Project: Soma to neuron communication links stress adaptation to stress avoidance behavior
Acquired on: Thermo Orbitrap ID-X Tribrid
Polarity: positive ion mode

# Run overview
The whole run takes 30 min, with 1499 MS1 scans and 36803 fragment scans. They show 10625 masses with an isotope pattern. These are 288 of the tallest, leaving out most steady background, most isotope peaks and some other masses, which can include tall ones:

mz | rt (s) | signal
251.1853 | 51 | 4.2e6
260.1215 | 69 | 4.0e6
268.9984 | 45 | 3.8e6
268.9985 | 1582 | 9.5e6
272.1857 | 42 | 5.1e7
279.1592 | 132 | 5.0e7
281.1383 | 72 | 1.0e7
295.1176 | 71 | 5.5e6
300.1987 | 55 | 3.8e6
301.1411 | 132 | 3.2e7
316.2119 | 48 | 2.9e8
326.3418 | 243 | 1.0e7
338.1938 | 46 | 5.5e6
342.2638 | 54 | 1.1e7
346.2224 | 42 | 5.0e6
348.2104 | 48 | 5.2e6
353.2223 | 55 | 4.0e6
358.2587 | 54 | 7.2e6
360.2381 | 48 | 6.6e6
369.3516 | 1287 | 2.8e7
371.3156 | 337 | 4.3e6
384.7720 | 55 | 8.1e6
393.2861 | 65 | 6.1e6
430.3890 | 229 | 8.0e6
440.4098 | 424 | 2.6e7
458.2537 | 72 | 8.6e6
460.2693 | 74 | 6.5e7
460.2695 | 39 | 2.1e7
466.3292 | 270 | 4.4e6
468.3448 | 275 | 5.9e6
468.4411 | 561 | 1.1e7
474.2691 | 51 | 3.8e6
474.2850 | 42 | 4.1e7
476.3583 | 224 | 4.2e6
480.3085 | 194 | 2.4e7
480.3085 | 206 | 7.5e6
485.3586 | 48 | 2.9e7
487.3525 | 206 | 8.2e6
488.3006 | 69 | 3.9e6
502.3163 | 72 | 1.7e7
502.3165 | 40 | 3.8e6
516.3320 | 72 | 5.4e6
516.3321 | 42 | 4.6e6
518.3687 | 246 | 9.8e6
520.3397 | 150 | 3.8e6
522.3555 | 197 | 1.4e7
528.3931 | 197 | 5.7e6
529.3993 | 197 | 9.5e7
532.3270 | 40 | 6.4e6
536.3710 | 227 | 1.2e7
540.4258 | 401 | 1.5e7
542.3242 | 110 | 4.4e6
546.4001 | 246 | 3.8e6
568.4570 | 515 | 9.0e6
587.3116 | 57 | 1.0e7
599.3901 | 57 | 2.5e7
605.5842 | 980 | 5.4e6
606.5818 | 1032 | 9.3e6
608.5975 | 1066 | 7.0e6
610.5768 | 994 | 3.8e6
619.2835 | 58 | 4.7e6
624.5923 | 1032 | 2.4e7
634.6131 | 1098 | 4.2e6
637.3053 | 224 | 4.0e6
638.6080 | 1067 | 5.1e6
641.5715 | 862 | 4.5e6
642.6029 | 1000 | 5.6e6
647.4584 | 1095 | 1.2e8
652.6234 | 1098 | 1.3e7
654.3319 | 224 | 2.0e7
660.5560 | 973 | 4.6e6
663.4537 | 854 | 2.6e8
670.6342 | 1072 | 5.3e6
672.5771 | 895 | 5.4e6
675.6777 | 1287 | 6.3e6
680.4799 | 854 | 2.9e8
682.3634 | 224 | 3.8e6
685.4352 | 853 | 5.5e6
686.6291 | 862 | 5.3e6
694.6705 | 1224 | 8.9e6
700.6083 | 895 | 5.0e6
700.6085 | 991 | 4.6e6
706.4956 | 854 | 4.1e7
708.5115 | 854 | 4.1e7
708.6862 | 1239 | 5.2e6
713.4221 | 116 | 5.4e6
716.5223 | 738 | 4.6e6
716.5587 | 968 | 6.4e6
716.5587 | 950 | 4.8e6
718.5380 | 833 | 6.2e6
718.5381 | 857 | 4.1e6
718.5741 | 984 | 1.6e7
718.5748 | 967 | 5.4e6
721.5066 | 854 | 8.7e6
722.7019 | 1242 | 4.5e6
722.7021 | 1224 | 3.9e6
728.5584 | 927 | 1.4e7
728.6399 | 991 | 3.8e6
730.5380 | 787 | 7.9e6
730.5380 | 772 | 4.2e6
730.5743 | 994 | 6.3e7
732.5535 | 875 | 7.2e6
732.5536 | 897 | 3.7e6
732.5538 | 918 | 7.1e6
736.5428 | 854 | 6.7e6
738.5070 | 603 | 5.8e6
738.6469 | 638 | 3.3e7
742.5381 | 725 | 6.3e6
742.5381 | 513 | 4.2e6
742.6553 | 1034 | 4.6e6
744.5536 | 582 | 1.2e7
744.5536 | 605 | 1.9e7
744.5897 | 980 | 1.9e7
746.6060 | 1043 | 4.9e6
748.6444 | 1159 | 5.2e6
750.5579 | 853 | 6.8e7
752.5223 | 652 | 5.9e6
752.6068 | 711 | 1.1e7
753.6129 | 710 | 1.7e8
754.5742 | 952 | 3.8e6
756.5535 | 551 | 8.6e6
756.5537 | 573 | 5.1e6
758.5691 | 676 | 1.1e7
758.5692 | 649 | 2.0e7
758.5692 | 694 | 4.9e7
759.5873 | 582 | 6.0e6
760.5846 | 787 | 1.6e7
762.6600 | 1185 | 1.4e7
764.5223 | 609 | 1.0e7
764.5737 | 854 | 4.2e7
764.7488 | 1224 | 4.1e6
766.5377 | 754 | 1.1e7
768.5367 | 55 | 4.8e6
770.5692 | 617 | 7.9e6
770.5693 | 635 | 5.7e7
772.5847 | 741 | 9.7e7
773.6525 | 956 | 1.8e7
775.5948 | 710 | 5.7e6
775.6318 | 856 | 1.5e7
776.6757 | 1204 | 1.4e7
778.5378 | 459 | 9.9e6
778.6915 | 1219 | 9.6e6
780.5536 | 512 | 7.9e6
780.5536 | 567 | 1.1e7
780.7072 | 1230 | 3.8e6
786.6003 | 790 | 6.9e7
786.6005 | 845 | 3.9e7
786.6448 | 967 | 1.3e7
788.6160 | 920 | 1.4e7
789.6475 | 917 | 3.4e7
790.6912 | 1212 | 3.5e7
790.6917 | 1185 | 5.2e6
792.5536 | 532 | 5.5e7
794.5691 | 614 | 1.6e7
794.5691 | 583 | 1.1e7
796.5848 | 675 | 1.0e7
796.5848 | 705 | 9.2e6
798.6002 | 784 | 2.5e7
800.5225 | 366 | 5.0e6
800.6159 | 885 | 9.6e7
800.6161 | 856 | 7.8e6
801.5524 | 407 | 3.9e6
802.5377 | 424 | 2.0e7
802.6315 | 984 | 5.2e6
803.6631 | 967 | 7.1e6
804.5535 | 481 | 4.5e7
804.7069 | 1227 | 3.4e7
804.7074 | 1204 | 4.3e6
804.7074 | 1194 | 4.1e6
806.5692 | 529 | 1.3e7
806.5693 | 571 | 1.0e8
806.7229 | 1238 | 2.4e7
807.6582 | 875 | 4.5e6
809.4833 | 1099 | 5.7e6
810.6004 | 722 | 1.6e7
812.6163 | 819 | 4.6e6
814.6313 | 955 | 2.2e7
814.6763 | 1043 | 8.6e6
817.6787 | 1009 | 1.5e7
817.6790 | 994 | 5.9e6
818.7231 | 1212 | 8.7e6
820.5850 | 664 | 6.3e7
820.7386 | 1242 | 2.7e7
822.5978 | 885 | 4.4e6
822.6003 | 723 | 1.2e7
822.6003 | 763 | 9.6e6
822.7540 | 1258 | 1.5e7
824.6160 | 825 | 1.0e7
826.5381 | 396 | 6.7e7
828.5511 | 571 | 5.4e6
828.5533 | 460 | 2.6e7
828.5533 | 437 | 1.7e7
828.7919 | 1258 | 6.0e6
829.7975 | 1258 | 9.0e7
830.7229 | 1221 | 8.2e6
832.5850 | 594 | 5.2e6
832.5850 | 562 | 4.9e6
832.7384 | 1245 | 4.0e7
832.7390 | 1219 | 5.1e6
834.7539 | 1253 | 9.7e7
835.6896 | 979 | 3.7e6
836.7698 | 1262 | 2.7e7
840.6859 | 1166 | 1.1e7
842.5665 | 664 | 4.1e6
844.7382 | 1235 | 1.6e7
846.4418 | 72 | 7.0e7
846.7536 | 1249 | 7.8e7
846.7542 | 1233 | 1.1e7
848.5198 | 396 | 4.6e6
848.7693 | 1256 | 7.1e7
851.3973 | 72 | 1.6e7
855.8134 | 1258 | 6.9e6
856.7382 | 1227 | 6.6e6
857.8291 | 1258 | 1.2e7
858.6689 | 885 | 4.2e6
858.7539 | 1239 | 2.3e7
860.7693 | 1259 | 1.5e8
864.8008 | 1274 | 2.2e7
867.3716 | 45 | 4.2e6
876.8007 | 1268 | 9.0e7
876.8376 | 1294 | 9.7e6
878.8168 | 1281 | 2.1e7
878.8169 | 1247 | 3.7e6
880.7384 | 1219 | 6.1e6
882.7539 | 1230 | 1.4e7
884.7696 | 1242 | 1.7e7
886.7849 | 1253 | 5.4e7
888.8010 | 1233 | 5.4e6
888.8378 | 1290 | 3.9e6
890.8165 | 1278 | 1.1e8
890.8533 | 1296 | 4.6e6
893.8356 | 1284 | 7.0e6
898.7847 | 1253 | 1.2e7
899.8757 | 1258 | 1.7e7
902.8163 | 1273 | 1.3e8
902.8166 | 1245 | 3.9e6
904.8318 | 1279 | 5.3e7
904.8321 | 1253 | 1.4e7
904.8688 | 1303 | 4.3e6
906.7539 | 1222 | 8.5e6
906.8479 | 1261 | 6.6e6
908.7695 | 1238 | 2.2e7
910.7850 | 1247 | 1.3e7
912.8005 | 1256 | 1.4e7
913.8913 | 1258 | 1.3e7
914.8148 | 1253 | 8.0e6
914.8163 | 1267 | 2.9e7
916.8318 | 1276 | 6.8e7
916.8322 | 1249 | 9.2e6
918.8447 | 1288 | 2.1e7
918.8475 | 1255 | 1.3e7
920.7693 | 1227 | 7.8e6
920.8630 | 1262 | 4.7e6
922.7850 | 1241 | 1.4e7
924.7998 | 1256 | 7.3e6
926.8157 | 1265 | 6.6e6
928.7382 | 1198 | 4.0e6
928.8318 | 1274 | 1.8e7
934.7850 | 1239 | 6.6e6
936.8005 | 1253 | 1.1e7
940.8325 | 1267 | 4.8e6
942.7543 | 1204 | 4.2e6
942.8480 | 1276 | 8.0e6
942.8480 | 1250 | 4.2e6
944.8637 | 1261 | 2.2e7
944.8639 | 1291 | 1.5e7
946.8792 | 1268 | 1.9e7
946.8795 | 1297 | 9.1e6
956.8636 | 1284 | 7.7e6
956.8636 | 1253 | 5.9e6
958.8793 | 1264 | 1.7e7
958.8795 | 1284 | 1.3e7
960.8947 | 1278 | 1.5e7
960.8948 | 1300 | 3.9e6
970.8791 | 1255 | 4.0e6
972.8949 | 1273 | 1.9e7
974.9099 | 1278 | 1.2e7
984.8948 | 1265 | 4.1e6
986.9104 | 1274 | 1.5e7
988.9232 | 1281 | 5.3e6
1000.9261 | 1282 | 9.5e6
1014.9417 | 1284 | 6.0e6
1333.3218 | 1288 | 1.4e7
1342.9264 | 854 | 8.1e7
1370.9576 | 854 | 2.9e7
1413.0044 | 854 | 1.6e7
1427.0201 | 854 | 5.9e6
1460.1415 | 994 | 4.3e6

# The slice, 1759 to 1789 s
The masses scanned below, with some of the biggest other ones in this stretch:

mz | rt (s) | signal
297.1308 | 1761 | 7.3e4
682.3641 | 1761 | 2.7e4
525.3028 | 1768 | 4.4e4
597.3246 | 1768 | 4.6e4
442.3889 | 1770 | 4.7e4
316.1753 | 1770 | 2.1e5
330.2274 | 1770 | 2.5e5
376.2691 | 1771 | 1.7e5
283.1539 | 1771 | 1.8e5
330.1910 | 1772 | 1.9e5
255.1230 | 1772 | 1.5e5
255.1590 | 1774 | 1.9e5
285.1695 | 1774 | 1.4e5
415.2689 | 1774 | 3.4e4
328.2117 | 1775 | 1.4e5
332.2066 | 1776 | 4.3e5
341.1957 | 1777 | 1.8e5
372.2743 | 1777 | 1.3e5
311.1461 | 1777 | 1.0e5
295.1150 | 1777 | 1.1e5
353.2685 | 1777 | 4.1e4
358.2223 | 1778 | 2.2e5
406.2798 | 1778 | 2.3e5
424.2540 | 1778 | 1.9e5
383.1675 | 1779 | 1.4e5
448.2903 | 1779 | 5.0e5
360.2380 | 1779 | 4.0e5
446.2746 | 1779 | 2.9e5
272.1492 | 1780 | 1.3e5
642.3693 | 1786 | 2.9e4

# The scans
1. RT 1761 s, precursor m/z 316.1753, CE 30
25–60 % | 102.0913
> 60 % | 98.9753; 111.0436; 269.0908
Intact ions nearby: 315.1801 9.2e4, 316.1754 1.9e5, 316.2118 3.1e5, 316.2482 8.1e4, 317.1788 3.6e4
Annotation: Composition C15H26NO6+; not identified further. A better scan would help confirm this. (p = 0.92) The spectrum may be mixed.
Assigned peaks:
- 111.0436 C6H7O2+
- 102.0913 C5H12NO+

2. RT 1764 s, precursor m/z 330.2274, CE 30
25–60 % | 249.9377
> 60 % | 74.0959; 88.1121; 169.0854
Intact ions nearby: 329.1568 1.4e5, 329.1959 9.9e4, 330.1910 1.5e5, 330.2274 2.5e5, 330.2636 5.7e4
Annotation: Ion formula probably C17H32NO5+. A better scan would help confirm this. (p = 0.88) The spectrum may be mixed.
Possible structures for C17H28O5 [M+NH4]+ (probability):
- Arteether, CCOC1OC2OC3(C)CCC4C(C)CCC(C1C)C24OO3 (0.21)
- not listed (0.79)
Assigned peaks:
- 169.0854 C9H13O3+
- 88.1121 C5H14N+
- 74.0959 C4H12N+

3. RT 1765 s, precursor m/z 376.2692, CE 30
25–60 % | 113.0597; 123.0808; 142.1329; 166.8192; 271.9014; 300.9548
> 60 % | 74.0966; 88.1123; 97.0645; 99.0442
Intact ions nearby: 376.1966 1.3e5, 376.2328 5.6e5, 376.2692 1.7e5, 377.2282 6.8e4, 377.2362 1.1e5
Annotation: Ion formula probably C19H38NO6+. A better scan would help confirm this. (p = 0.70) The spectrum may be mixed.
Assigned peaks:
- 123.0808 C8H11O+
- 113.0597 C6H9O2+
- 99.0442 C5H7O2+
- 97.0645 C6H9O+
- 88.1123 C5H14N+
- 74.0966 C4H12N+

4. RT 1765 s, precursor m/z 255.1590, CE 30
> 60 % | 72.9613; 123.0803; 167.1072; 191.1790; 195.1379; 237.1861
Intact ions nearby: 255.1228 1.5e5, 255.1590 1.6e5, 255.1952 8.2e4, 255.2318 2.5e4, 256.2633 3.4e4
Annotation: Ion formula probably C14H23O4+. (p = 0.59) The spectrum may be mixed.
Possible structures for C14H22O4 [M+H]+ (probability):
- CCOC1CC2C(=O)CC(C)(C)CC12OC(C)=O (0.16)
- CCOC(=O)C1C(C)=CC(OC(C)=O)C(C)C1C (0.04)
- not listed (0.80)
Assigned peaks:
- 195.1379 C12H19O2+ (C2H4O2 lost)
- 167.1072 C10H15O2+ (C4H8O2 lost)
- 123.0803 C8H11O+

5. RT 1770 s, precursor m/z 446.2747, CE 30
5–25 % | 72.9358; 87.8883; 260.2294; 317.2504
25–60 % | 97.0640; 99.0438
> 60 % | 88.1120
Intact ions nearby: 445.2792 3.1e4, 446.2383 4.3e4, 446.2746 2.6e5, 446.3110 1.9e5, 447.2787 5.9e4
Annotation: Ion formula probably C22H40NO8+. A better scan would help confirm this. (p = 0.83) The spectrum may be mixed.
Assigned peaks:
- 99.0438 C5H7O2+
- 97.0640 C6H9O+
- 88.1120 C5H14N+

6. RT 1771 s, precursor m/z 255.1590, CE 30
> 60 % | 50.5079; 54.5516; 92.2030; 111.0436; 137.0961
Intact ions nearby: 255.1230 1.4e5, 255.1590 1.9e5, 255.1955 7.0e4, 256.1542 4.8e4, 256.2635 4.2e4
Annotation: Composition C14H23O4+; not identified further. A better scan would help confirm this. Much of the strong signal is not assigned to this ion. The spectrum may be mixed.

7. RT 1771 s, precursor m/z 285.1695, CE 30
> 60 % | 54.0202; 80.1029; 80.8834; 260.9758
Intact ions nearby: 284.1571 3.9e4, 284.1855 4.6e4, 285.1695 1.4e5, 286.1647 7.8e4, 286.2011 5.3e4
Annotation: Ion formula probably C15H25O5+. This ion alone may not settle the call. Much of the strong signal is not assigned to this ion.

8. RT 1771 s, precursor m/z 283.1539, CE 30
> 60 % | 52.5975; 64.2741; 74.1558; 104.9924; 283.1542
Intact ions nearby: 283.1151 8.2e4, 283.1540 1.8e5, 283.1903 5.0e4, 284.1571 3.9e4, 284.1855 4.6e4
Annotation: Ion formula probably C15H23O5+. This ion alone may not settle the call. Much of the strong signal is not assigned to this ion. The spectrum may be mixed.

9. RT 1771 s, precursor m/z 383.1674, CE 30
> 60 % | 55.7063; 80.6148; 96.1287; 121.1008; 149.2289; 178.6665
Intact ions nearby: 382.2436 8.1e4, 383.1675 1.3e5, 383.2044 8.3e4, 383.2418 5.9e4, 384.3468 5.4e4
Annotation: Ion formula probably C17H28NaO8+. This ion alone may not settle the call. Much of the strong signal is not assigned to this ion. The spectrum may be mixed.

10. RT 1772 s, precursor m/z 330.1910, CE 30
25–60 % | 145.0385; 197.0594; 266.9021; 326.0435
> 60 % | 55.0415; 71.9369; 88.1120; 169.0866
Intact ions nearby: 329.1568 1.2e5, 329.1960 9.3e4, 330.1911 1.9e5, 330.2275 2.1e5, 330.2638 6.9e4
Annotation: Ion formula probably C16H28NO6+. A better scan would help confirm this. Much of the strong signal is not assigned to this ion. The spectrum may be mixed.

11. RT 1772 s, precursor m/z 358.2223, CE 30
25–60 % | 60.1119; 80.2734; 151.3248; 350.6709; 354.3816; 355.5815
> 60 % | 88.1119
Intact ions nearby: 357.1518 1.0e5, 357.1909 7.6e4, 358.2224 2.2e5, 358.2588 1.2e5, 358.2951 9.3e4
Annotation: Ion formula probably C18H32NO6+. A better scan would help confirm this. Much of the strong signal is not assigned to this ion. The spectrum may be mixed.

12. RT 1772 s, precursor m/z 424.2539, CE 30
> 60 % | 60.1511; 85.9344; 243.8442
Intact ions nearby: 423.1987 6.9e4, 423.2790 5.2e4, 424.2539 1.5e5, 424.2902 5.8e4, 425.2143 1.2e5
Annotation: Ion formula probably C19H38NO9+. This ion alone may not settle the call. Much of the strong signal is not assigned to this ion.

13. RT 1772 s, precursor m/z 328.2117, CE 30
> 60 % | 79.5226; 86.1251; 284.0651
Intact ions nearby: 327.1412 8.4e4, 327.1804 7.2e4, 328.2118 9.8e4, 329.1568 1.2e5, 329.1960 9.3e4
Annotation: Ion formula probably C17H30NO5+. A better scan would help confirm this. Much of the strong signal is not assigned to this ion.

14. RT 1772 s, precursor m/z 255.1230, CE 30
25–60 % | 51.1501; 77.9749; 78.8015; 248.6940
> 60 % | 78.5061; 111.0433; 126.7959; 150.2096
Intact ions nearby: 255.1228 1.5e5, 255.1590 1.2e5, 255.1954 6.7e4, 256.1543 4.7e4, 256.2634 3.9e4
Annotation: Ion formula probably C13H19O5+. A better scan would help confirm this. Much of the strong signal is not assigned to this ion. The spectrum may be mixed.

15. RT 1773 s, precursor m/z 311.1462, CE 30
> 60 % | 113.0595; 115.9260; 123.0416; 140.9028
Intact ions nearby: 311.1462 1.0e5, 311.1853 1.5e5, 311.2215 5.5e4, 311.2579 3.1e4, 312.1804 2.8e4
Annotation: Ion formula probably C14H24NaO6+. This ion alone may not settle the call. (p = 0.87) The spectrum may be mixed.
Assigned peaks:
- 123.0416 C5H8NaO2+
- 113.0595 C6H9O2+

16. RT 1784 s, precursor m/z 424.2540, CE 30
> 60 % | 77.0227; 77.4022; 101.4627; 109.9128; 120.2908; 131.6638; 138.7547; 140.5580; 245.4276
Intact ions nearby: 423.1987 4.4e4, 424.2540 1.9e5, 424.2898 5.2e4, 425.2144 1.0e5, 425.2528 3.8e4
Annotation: Ion formula probably C19H38NO9+. This ion alone may not settle the call. Much of the strong signal is not assigned to this ion.

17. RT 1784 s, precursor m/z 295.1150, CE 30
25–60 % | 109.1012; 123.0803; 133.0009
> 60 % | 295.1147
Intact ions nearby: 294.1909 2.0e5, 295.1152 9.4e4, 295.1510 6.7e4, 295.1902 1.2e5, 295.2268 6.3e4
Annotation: Ion C13H20NaO6+, likely [M+Na]+ of C13H20O6; structure open. This ion alone may not settle the call. (p = 0.83) The spectrum may be mixed.
Assigned peaks:
- 295.1147 precursor
- 123.0803 C8H11O+
- 109.1012 C8H13+

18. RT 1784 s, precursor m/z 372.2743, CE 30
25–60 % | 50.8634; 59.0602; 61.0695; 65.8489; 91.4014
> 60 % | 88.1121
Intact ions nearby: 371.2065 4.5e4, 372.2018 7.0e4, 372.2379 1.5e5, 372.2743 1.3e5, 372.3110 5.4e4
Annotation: Ion formula probably C20H38NO5+. Much of the strong signal is not assigned to this ion. The spectrum may be mixed.

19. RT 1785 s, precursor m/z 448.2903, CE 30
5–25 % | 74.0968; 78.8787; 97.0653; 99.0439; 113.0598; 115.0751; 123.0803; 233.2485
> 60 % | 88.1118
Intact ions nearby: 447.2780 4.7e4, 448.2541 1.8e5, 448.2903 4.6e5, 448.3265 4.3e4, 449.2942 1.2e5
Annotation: Ion formula probably C22H42NO8+. (p = 0.51).
Assigned peaks:
- 123.0803 C8H11O+
- 115.0751 C6H11O2+
- 113.0598 C6H9O2+
- 99.0439 C5H7O2+
- 97.0653 C6H9O+
- 88.1118 C5H14N+
- 74.0968 C4H12N+

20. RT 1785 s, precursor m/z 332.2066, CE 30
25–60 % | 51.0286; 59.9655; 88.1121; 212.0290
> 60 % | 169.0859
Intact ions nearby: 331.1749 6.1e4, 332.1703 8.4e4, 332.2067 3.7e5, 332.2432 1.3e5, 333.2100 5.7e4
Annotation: Composition C16H30NO6+; not identified further. A better scan would help confirm this. (p = 0.92).
Assigned peaks:
- 169.0859 C9H13O3+
- 88.1121 C5H14N+

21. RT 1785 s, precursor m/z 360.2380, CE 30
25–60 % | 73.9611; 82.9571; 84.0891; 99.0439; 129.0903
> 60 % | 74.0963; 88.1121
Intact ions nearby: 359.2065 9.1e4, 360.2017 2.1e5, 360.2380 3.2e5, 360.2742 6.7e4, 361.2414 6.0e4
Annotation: Ion formula probably C18H34NO6+. (p = 0.65).
Assigned peaks:
- 129.0903 C7H13O2+
- 99.0439 C5H7O2+
- 88.1121 C5H14N+
- 74.0963 C4H12N+

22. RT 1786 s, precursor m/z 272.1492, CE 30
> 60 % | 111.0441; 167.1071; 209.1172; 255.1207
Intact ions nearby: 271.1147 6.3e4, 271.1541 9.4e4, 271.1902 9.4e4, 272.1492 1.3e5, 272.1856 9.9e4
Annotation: Ion formula probably C13H22NO5+. (p = 0.83) The spectrum may be mixed.
Assigned peaks:
- 209.1172 C12H17O3+ (CH5NO2 lost)
- 167.1071 C10H15O2+
- 111.0441 C6H7O2+

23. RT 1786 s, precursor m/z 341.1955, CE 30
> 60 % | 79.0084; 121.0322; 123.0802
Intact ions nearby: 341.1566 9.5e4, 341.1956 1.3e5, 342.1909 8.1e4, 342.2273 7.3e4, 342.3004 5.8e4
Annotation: Ion formula probably C18H29O6+. A better scan would help confirm this. The spectrum may be mixed.

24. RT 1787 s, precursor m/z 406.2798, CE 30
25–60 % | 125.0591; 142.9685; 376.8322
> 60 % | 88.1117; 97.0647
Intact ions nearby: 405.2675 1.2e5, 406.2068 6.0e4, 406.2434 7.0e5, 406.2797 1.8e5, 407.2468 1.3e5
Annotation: Ion formula probably C20H40NO7+. A better scan would help confirm this. (p = 0.80) The spectrum may be mixed.
Assigned peaks:
- 125.0591 C7H9O2+
- 97.0647 C6H9O+
- 88.1117 C5H14N+

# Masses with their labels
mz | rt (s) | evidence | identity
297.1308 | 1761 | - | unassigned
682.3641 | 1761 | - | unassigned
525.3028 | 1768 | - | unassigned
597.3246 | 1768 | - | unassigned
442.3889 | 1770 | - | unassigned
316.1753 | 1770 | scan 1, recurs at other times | probably C15H26NO6+ (the spectrum may be mixed) (perhaps background, or a peak's tail)
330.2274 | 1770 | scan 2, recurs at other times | tentatively C17H32NO5+ (the spectrum may be mixed) (perhaps background, or a peak's tail)
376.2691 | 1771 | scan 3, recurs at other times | tentatively C19H38NO6+ (the spectrum may be mixed) (perhaps background, or a peak's tail)
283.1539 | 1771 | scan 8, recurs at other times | tentatively C15H23O5+ (the spectrum may be mixed) (perhaps background, or a peak's tail)
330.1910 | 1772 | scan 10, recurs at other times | tentatively C16H28NO6+ (the spectrum may be mixed) (perhaps background, or a peak's tail)
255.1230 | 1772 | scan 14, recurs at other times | tentatively C13H19O5+ (the spectrum may be mixed) (perhaps background, or a peak's tail)
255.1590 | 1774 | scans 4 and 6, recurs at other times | tentatively C14H23O4+ (the spectrum may be mixed) (perhaps background, or a peak's tail)
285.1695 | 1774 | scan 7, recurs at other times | tentatively C15H25O5+ (the spectrum may be mixed) (perhaps background, or a peak's tail)
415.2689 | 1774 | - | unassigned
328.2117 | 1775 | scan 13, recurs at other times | tentatively C17H30NO5+ (the spectrum may be mixed) (perhaps background, or a peak's tail)
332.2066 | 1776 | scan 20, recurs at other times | probably C16H30NO6+ (perhaps background, or a peak's tail)
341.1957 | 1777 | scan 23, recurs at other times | tentatively C18H29O6+ (the spectrum may be mixed) (perhaps background, or a peak's tail)
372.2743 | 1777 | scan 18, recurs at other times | tentatively C20H38NO5+ (the spectrum may be mixed) (perhaps background, or a peak's tail)
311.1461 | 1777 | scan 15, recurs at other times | tentatively C14H24NaO6+ (the spectrum may be mixed) (perhaps background, or a peak's tail)
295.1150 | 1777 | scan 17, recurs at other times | probably C13H20O6 [M+Na]+ (the spectrum may be mixed) (perhaps background, or a peak's tail)
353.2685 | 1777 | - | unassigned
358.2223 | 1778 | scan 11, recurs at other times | tentatively C18H32NO6+ (the spectrum may be mixed) (perhaps background, or a peak's tail)
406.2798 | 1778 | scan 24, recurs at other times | tentatively C20H40NO7+ (the spectrum may be mixed) (perhaps background, or a peak's tail)
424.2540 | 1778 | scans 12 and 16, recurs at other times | tentatively C19H38NO9+ (the spectrum may be mixed) (perhaps background, or a peak's tail)
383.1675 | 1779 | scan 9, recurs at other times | tentatively C17H28NaO8+ (the spectrum may be mixed) (perhaps background, or a peak's tail)
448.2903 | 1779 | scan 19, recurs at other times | tentatively C22H42NO8+ (perhaps background, or a peak's tail)
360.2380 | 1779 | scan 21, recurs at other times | tentatively C18H34NO6+ (perhaps background, or a peak's tail)
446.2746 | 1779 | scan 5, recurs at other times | tentatively C22H40NO8+ (the spectrum may be mixed) (perhaps background, or a peak's tail)
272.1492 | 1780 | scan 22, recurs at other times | tentatively C13H22NO5+ (the spectrum may be mixed) (perhaps background, or a peak's tail)
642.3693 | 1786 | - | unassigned